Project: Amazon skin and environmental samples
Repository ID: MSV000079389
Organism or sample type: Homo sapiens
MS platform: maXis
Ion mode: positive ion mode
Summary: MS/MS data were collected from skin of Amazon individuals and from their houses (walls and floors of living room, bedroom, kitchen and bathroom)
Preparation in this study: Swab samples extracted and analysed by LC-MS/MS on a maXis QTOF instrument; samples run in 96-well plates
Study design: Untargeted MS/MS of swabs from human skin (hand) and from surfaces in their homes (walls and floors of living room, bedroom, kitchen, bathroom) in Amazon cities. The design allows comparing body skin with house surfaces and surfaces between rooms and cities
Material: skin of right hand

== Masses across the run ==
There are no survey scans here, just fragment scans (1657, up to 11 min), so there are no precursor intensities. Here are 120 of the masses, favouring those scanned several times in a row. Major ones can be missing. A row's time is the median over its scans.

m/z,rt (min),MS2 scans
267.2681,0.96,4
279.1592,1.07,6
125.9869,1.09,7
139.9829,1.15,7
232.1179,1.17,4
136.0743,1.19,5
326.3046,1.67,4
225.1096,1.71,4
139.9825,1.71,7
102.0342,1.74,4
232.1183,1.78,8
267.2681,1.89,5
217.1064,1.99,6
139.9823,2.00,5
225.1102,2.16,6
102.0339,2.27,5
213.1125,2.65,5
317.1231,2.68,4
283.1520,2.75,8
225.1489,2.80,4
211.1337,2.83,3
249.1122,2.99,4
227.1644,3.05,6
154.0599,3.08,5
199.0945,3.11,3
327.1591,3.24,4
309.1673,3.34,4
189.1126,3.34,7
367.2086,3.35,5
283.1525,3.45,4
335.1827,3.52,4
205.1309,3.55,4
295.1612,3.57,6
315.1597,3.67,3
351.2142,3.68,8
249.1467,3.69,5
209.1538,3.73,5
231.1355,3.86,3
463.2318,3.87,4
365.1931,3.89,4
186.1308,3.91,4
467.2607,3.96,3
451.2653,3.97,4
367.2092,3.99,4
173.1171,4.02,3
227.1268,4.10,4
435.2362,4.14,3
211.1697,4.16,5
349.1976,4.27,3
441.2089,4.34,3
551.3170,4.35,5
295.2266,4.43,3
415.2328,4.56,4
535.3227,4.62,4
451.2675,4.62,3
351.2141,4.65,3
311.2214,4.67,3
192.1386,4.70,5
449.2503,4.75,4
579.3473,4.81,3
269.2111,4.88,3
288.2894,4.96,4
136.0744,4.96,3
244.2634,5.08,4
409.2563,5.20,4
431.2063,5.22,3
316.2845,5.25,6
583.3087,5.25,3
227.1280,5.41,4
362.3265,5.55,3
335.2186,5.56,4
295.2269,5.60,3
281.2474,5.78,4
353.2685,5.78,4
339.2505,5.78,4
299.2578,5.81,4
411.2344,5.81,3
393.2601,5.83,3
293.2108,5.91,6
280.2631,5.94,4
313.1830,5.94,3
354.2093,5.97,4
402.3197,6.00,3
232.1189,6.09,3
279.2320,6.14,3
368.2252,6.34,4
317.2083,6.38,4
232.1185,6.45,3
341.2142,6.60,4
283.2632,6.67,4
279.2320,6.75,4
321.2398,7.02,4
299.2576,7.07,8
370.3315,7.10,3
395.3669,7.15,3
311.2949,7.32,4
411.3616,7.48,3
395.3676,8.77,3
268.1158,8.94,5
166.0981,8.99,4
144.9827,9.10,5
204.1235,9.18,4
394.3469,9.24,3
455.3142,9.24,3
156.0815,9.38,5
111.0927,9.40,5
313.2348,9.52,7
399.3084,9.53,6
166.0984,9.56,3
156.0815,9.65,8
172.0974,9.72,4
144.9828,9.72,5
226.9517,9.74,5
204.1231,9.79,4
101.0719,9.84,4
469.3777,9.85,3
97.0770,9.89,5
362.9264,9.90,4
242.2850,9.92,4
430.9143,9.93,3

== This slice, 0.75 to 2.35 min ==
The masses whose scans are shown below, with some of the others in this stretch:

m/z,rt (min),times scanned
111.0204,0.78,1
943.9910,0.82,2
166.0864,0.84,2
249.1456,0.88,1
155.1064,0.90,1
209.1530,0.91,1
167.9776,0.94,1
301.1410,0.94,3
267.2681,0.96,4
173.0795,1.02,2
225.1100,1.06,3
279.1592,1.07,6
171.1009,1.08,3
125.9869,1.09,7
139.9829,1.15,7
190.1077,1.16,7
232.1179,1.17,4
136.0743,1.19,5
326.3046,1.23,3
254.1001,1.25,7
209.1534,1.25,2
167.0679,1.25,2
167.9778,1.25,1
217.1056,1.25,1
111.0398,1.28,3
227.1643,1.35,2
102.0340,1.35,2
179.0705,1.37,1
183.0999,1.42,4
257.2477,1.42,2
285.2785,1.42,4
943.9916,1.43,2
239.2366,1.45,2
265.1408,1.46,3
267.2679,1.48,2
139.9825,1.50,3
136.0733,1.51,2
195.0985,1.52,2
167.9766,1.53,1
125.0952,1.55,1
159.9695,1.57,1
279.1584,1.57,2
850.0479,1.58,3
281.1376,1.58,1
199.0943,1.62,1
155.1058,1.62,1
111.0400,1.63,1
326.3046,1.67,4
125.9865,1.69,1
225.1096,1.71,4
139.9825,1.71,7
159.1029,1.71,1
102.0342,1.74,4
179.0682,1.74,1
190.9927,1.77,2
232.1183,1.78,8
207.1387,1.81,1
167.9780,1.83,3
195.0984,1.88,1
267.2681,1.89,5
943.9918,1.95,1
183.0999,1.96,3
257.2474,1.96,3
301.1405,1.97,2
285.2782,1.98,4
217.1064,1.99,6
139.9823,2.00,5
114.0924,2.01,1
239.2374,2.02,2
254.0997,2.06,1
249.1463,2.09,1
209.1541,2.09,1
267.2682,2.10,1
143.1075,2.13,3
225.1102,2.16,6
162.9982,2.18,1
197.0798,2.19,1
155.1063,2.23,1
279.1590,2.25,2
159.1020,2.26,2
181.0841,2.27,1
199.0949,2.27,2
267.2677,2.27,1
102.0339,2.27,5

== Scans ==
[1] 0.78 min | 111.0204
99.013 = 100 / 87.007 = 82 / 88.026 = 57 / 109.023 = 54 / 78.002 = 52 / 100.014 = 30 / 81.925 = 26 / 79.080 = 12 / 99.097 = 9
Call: Tentative composition C2H8O3P+. Much of the strong signal is not assigned to this ion.

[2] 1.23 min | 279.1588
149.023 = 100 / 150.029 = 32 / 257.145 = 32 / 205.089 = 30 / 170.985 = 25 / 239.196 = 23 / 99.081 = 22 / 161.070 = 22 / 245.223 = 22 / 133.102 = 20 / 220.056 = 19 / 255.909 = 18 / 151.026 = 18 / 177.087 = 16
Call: Ion C16H23O4+, likely [M+H]+ of C16H22O4; structure open. Much of the strong signal is not assigned to this ion.

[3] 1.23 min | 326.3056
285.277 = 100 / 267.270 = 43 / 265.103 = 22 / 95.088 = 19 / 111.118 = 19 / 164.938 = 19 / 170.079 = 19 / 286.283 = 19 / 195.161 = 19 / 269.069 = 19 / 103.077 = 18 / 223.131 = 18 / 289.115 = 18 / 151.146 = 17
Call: The ion is C20H40NO2+. Much of the strong signal is not assigned to this ion.

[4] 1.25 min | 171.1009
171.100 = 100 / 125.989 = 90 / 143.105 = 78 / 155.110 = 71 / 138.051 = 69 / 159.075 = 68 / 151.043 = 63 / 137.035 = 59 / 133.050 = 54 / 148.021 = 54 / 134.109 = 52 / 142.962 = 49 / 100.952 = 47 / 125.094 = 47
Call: The ion is C9H15O3+. This scan alone may not settle the call. Much of the strong signal is not assigned to this ion.

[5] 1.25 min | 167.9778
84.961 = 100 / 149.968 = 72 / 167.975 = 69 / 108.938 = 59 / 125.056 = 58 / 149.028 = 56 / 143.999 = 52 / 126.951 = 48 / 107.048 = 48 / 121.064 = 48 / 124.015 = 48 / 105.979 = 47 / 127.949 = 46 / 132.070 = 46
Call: Mass differences fit H2O to 149.968.

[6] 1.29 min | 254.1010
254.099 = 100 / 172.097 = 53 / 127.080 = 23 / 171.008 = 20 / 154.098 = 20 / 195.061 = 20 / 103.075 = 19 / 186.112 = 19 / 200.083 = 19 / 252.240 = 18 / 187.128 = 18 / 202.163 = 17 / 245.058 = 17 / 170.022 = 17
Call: Tentative composition C10H17NNaO5+. Another ion of the same compound would help confirm this.

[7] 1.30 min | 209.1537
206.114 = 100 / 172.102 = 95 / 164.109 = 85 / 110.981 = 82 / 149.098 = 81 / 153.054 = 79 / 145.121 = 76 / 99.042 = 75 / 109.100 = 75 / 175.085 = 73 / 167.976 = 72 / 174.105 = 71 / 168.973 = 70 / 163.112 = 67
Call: Tentative composition C13H21O2+. Much of the strong signal is not assigned to this ion.

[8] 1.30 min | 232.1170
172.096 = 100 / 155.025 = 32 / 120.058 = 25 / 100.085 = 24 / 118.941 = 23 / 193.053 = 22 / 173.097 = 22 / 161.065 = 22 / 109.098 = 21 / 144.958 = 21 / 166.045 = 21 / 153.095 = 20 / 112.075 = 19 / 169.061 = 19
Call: Tentative composition C10H18NO5+. This scan alone may not settle the call. Much of the strong signal is not assigned to this ion.

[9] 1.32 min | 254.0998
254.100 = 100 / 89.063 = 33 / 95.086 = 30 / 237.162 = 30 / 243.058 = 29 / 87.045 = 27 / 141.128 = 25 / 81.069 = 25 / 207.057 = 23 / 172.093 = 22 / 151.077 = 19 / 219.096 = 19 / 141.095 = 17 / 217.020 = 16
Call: Tentative composition C10H17NNaO5+. Another ion of the same compound would help confirm this. Much of the strong signal is not assigned to this ion.

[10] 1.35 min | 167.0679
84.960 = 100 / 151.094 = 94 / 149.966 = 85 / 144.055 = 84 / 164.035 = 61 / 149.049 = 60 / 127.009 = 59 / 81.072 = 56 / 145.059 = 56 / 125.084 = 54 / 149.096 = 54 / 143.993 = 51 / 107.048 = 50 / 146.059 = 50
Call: No confident match or formula.

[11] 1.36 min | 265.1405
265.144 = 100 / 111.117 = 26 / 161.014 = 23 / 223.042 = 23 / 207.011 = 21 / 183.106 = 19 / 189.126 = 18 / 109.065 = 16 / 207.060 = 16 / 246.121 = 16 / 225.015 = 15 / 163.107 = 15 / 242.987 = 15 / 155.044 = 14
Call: By mass alone: 163.107 C6H15N2O3+, 111.117 C8H15+.

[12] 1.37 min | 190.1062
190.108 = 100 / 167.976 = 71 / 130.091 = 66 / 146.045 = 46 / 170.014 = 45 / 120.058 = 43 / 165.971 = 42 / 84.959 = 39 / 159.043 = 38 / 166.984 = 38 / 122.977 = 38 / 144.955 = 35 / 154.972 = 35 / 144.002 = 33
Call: Tentative composition C8H16NO4+. This scan alone may not settle the call. Much of the strong signal is not assigned to this ion.

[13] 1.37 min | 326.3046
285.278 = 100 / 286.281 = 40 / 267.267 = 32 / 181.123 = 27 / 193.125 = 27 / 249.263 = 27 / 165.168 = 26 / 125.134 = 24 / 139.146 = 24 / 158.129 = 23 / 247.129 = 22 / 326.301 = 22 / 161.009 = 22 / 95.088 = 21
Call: Tentative composition C20H40NO2+. Much of the strong signal is not assigned to this ion.

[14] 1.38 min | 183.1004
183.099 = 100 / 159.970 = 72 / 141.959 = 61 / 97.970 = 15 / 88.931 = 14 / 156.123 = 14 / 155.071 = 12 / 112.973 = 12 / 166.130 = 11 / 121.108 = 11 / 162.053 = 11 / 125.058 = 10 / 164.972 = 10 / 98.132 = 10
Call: Tentative composition C6H11N6O+. This scan alone may not settle the call. Much of the strong signal is not assigned to this ion.

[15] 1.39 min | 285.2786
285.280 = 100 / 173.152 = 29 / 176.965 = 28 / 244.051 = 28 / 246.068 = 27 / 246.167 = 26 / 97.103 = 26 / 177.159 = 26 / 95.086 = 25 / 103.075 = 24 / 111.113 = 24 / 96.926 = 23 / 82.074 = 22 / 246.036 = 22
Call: Tentative composition C18H37O2+. Much of the strong signal is not assigned to this ion.

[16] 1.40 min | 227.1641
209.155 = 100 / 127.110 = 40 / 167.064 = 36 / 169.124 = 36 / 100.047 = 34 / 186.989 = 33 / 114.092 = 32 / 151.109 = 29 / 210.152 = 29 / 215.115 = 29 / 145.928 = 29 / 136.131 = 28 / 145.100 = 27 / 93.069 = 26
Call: The ion is C13H23O3+. Much of the strong signal is not assigned to this ion.

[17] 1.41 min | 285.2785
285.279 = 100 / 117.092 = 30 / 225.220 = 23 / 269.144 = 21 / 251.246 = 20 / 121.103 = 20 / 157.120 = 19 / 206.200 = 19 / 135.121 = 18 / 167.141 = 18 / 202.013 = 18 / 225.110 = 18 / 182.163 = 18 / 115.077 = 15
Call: Tentative composition C18H37O2+. Much of the strong signal is not assigned to this ion.

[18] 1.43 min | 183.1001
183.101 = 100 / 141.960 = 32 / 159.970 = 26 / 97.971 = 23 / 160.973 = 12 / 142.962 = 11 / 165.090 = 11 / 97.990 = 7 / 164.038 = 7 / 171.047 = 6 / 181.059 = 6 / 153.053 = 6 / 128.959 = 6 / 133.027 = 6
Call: Mass differences fit H2O to 165.090.

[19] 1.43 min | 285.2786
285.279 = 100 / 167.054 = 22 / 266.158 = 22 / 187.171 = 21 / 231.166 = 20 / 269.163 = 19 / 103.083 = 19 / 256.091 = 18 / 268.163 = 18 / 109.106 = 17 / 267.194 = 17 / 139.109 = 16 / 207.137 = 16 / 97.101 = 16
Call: Tentative composition C18H37O2+. Much of the strong signal is not assigned to this ion.

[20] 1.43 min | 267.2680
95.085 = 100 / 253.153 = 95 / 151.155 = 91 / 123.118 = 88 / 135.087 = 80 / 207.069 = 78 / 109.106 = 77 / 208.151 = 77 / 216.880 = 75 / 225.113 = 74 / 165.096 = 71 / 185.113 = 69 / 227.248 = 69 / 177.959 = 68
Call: Tentative composition C18H35O+.

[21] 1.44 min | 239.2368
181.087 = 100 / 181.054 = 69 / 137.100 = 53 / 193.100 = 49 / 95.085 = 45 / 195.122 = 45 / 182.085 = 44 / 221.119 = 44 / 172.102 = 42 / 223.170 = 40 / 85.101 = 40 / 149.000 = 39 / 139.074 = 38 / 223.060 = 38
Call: Tentative composition C16H31O+. Much of the strong signal is not assigned to this ion.

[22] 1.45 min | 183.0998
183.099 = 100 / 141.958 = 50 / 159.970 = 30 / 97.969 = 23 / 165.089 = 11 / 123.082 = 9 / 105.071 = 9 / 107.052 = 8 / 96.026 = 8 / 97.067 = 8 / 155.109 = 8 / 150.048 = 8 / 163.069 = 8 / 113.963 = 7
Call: Tentative composition C6H11N6O+. This scan alone may not settle the call.

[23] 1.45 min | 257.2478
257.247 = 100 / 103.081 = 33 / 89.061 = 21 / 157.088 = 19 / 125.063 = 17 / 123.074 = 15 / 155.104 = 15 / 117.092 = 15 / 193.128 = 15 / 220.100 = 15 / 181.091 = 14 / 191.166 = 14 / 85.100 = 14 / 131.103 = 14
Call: Tentative composition C16H33O2+. Much of the strong signal is not assigned to this ion.

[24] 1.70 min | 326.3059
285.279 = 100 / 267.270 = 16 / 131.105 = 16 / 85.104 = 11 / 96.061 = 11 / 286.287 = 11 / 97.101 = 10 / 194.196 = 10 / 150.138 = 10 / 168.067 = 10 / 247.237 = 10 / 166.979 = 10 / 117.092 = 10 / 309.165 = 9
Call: The ion is C20H40NO2+.
Peak assignments: 285.279 C18H37O2+ (loss of C2H3N) | 267.270 C18H35O+ (loss of C2H5NO) | 97.101 C7H13+

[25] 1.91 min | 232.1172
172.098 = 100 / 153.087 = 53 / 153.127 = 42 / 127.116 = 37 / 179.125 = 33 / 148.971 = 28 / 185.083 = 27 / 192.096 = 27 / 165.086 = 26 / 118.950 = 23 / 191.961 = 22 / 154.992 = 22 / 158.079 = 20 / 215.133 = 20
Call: Tentative composition C10H18NO5+. This scan alone may not settle the call. Much of the strong signal is not assigned to this ion.

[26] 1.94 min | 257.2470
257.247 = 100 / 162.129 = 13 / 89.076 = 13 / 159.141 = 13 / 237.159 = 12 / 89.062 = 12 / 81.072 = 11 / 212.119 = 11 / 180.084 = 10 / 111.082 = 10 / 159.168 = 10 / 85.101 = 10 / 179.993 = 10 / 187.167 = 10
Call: Tentative composition C16H33O2+.

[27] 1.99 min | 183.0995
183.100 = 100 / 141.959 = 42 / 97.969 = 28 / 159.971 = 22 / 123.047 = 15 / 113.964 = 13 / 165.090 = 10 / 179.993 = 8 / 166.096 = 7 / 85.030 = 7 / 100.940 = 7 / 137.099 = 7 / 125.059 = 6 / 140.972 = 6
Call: Tentative composition C6H11N6O+. This scan alone may not settle the call. Much of the strong signal is not assigned to this ion.

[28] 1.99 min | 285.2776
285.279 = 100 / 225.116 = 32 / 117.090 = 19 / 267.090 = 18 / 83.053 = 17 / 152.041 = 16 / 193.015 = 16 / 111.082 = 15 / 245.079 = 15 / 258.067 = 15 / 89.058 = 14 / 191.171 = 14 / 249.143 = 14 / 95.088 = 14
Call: Tentative composition C18H37O2+. This scan alone may not settle the call. Much of the strong signal is not assigned to this ion.

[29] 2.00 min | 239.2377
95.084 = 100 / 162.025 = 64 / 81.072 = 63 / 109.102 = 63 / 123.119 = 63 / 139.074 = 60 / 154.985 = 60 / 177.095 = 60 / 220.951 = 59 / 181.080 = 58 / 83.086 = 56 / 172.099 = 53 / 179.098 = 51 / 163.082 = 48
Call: Ion C16H31O+, likely [M+H]+ of C16H30O; structure open. Much of the strong signal is not assigned to this ion.

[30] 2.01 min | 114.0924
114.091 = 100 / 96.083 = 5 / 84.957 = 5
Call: The ion is C6H12NO+. This scan alone may not settle the call.

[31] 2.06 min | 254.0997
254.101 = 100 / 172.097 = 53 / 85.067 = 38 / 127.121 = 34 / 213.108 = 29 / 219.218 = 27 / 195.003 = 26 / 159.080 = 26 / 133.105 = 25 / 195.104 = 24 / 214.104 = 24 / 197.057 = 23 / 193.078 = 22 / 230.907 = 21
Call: Tentative composition C10H17NNaO5+. Another ion of the same compound would help confirm this. Much of the strong signal is not assigned to this ion.

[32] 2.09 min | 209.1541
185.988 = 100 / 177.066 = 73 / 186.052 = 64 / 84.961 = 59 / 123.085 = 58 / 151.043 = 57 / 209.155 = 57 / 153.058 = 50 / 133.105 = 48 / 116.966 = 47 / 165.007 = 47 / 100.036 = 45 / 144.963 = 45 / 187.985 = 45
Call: Tentative composition C13H21O2+. Much of the strong signal is not assigned to this ion.

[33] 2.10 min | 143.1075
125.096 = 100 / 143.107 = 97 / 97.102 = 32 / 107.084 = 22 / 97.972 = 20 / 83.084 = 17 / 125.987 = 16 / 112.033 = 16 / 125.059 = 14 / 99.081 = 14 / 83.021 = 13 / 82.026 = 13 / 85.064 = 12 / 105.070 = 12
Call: The ion is C8H15O2+.

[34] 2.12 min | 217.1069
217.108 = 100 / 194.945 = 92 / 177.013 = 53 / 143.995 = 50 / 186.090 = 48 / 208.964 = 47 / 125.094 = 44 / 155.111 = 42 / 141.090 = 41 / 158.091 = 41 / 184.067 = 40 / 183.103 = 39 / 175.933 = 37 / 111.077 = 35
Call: Tentative composition C10H17O5+. This scan alone may not settle the call. Much of the strong signal is not assigned to this ion.

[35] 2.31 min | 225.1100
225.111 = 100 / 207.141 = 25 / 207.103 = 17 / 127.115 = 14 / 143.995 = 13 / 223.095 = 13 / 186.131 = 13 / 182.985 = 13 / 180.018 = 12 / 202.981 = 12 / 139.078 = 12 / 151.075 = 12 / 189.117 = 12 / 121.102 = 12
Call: Tentative composition C10H18NaO4+. This scan alone may not settle the call. Much of the strong signal is not assigned to this ion.

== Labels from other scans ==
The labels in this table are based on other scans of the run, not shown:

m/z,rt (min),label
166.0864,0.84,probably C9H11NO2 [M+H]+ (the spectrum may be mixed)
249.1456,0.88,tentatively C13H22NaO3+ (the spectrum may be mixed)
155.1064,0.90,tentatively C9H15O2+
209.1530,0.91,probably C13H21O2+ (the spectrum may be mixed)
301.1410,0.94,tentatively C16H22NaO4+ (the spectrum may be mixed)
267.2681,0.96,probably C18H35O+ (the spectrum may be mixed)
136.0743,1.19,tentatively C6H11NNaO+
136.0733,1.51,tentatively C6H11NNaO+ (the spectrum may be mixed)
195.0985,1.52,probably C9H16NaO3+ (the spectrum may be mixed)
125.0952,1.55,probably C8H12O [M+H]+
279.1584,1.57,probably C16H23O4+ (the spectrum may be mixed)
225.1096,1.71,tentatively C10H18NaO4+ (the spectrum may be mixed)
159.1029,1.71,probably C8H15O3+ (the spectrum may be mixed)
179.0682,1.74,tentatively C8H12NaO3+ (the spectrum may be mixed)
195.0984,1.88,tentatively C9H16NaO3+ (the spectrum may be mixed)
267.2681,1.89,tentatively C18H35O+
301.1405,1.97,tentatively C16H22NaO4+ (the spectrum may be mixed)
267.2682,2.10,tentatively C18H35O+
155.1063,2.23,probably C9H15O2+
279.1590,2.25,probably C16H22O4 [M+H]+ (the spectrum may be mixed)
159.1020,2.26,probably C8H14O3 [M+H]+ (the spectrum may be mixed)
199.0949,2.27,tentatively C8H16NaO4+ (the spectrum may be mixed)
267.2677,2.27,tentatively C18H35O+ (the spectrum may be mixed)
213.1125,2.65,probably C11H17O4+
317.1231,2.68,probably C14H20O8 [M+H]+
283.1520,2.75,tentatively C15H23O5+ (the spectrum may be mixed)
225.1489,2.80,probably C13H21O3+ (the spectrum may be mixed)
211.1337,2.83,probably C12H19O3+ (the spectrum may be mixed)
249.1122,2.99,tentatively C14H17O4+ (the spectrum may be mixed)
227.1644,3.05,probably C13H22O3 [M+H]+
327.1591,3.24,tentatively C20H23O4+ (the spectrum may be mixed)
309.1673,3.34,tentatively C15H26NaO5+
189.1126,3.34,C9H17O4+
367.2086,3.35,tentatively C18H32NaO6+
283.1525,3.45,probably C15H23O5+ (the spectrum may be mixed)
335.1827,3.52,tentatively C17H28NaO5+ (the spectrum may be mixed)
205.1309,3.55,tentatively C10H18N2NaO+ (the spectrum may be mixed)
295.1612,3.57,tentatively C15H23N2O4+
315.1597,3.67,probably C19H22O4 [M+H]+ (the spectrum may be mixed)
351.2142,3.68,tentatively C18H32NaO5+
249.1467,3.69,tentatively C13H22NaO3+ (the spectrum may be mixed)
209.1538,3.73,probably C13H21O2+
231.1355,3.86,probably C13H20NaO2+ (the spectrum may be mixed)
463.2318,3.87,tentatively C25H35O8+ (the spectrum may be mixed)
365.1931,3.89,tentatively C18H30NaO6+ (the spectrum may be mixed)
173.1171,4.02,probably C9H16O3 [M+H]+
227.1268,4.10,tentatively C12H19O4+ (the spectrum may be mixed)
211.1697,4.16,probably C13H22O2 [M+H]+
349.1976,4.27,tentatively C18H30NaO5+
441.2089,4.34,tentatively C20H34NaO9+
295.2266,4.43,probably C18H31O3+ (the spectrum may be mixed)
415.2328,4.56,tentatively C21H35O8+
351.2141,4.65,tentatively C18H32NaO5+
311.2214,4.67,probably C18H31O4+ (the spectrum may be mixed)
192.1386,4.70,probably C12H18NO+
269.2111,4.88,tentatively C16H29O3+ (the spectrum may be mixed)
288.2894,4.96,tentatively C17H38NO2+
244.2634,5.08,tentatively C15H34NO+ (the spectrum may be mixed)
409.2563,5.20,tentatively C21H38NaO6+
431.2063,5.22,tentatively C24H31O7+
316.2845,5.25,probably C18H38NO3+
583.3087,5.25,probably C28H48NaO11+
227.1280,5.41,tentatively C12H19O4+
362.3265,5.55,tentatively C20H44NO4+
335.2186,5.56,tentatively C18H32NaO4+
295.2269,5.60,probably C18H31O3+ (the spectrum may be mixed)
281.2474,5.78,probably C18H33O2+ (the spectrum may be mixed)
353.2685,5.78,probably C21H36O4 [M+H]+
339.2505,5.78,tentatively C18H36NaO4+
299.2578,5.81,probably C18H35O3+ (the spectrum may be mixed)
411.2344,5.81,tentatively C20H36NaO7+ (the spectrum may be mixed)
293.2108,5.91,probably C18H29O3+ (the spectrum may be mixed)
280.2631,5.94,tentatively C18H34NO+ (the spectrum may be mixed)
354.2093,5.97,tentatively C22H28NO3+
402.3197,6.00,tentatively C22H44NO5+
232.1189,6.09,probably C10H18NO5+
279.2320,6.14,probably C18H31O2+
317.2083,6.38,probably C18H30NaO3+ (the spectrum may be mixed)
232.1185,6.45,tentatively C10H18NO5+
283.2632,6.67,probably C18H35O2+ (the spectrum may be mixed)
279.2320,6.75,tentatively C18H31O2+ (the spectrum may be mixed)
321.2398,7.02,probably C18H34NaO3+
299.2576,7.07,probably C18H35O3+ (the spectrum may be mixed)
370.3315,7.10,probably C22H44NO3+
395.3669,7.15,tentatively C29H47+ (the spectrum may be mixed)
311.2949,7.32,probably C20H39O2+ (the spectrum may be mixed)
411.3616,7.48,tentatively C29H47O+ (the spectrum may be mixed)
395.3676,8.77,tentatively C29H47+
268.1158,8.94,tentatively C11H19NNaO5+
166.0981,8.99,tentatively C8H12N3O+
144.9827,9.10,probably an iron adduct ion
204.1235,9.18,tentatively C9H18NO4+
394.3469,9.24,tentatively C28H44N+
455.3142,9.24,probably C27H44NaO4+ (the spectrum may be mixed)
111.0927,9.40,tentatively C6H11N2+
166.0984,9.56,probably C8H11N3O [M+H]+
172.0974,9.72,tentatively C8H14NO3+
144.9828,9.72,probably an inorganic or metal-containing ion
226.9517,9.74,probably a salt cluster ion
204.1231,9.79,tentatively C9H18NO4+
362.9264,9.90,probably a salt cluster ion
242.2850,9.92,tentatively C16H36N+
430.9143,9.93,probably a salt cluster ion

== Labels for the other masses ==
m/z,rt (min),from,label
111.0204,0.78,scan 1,tentatively C2H8O3P+ (the spectrum may be mixed)
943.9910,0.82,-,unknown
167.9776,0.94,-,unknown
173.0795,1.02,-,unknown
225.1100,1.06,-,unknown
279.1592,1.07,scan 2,probably C16H22O4 [M+H]+ (the spectrum may be mixed)
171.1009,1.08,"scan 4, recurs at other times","probably C9H15O3+ (the spectrum may be mixed) (perhaps background, or a peak's tail)"
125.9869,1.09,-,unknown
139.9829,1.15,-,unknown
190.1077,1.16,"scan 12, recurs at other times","tentatively C8H16NO4+ (the spectrum may be mixed) (perhaps background, or a peak's tail)"
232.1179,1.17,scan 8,tentatively C10H18NO5+ (the spectrum may be mixed)
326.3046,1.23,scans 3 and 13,probably C20H40NO2+ (the spectrum may be mixed)
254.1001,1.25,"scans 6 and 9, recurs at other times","tentatively C10H17NNaO5+ (perhaps background, or a peak's tail)"
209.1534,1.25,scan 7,tentatively C13H21O2+ (the spectrum may be mixed)
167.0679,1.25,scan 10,unknown
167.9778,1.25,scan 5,unknown
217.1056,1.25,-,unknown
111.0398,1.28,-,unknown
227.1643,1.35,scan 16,probably C13H23O3+ (the spectrum may be mixed)
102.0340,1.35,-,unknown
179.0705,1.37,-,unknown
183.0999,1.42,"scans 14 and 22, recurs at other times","tentatively C6H11N6O+ (the spectrum may be mixed) (perhaps background, or a peak's tail)"
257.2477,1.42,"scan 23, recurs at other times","tentatively C16H33O2+ (the spectrum may be mixed) (perhaps background, or a peak's tail)"
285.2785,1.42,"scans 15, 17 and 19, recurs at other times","tentatively C18H37O2+ (the spectrum may be mixed) (perhaps background, or a peak's tail)"
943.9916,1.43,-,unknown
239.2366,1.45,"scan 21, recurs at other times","tentatively C16H31O+ (the spectrum may be mixed) (perhaps background, or a peak's tail)"
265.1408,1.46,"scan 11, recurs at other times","unknown (perhaps background, or a peak's tail)"
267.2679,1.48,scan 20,tentatively C18H35O+
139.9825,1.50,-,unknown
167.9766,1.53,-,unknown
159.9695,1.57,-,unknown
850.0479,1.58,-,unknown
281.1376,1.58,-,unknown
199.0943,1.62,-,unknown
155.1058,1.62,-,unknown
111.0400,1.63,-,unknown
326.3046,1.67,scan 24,C20H40NO2+
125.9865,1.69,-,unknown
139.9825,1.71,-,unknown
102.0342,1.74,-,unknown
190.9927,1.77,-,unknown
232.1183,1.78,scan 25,tentatively C10H18NO5+ (the spectrum may be mixed)
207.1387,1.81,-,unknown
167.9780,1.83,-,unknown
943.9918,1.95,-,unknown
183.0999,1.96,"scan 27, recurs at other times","tentatively C6H11N6O+ (the spectrum may be mixed) (perhaps background, or a peak's tail)"
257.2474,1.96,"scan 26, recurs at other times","tentatively C16H33O2+ (perhaps background, or a peak's tail)"
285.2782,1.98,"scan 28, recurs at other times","tentatively C18H37O2+ (the spectrum may be mixed) (perhaps background, or a peak's tail)"
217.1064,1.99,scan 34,tentatively C10H17O5+ (the spectrum may be mixed)
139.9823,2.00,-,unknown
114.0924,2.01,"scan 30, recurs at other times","probably C6H12NO+ (perhaps background, or a peak's tail)"
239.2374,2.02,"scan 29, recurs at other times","probably C16H30O [M+H]+ (the spectrum may be mixed) (perhaps background, or a peak's tail)"
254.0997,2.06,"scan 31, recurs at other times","tentatively C10H17NNaO5+ (the spectrum may be mixed) (perhaps background, or a peak's tail)"
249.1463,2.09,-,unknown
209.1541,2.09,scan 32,tentatively C13H21O2+ (the spectrum may be mixed)
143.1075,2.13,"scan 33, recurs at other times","probably C8H15O2+ (perhaps background, or a peak's tail)"
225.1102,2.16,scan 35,tentatively C10H18NaO4+ (the spectrum may be mixed)
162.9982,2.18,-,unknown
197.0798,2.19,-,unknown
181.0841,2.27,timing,probably [M+Na]+ of the molecule that gives 159.1020 (C8H14O3)
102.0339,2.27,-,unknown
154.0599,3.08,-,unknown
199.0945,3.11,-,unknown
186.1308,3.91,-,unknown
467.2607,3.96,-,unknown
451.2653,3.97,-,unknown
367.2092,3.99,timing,probably [2M+Na]+ of the molecule that gives 173.1171 (C9H16O3)
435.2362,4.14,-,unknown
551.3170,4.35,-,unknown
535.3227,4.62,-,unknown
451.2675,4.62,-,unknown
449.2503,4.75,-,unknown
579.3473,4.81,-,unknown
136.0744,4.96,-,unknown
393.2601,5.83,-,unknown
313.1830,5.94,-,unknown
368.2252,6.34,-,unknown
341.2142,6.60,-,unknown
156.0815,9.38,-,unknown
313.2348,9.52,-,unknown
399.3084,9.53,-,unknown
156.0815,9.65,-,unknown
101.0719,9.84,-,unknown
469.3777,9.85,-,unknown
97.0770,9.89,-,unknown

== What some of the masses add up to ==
- At 2.26 min, 2 masses probably come from one molecule, C8H14O3: 159.1020 [M+H]+ and 181.0841 [M+Na]+.
- At 4.02 min, 2 masses probably come from one molecule, C9H16O3: 173.1171 [M+H]+ and 367.2092 [2M+Na]+.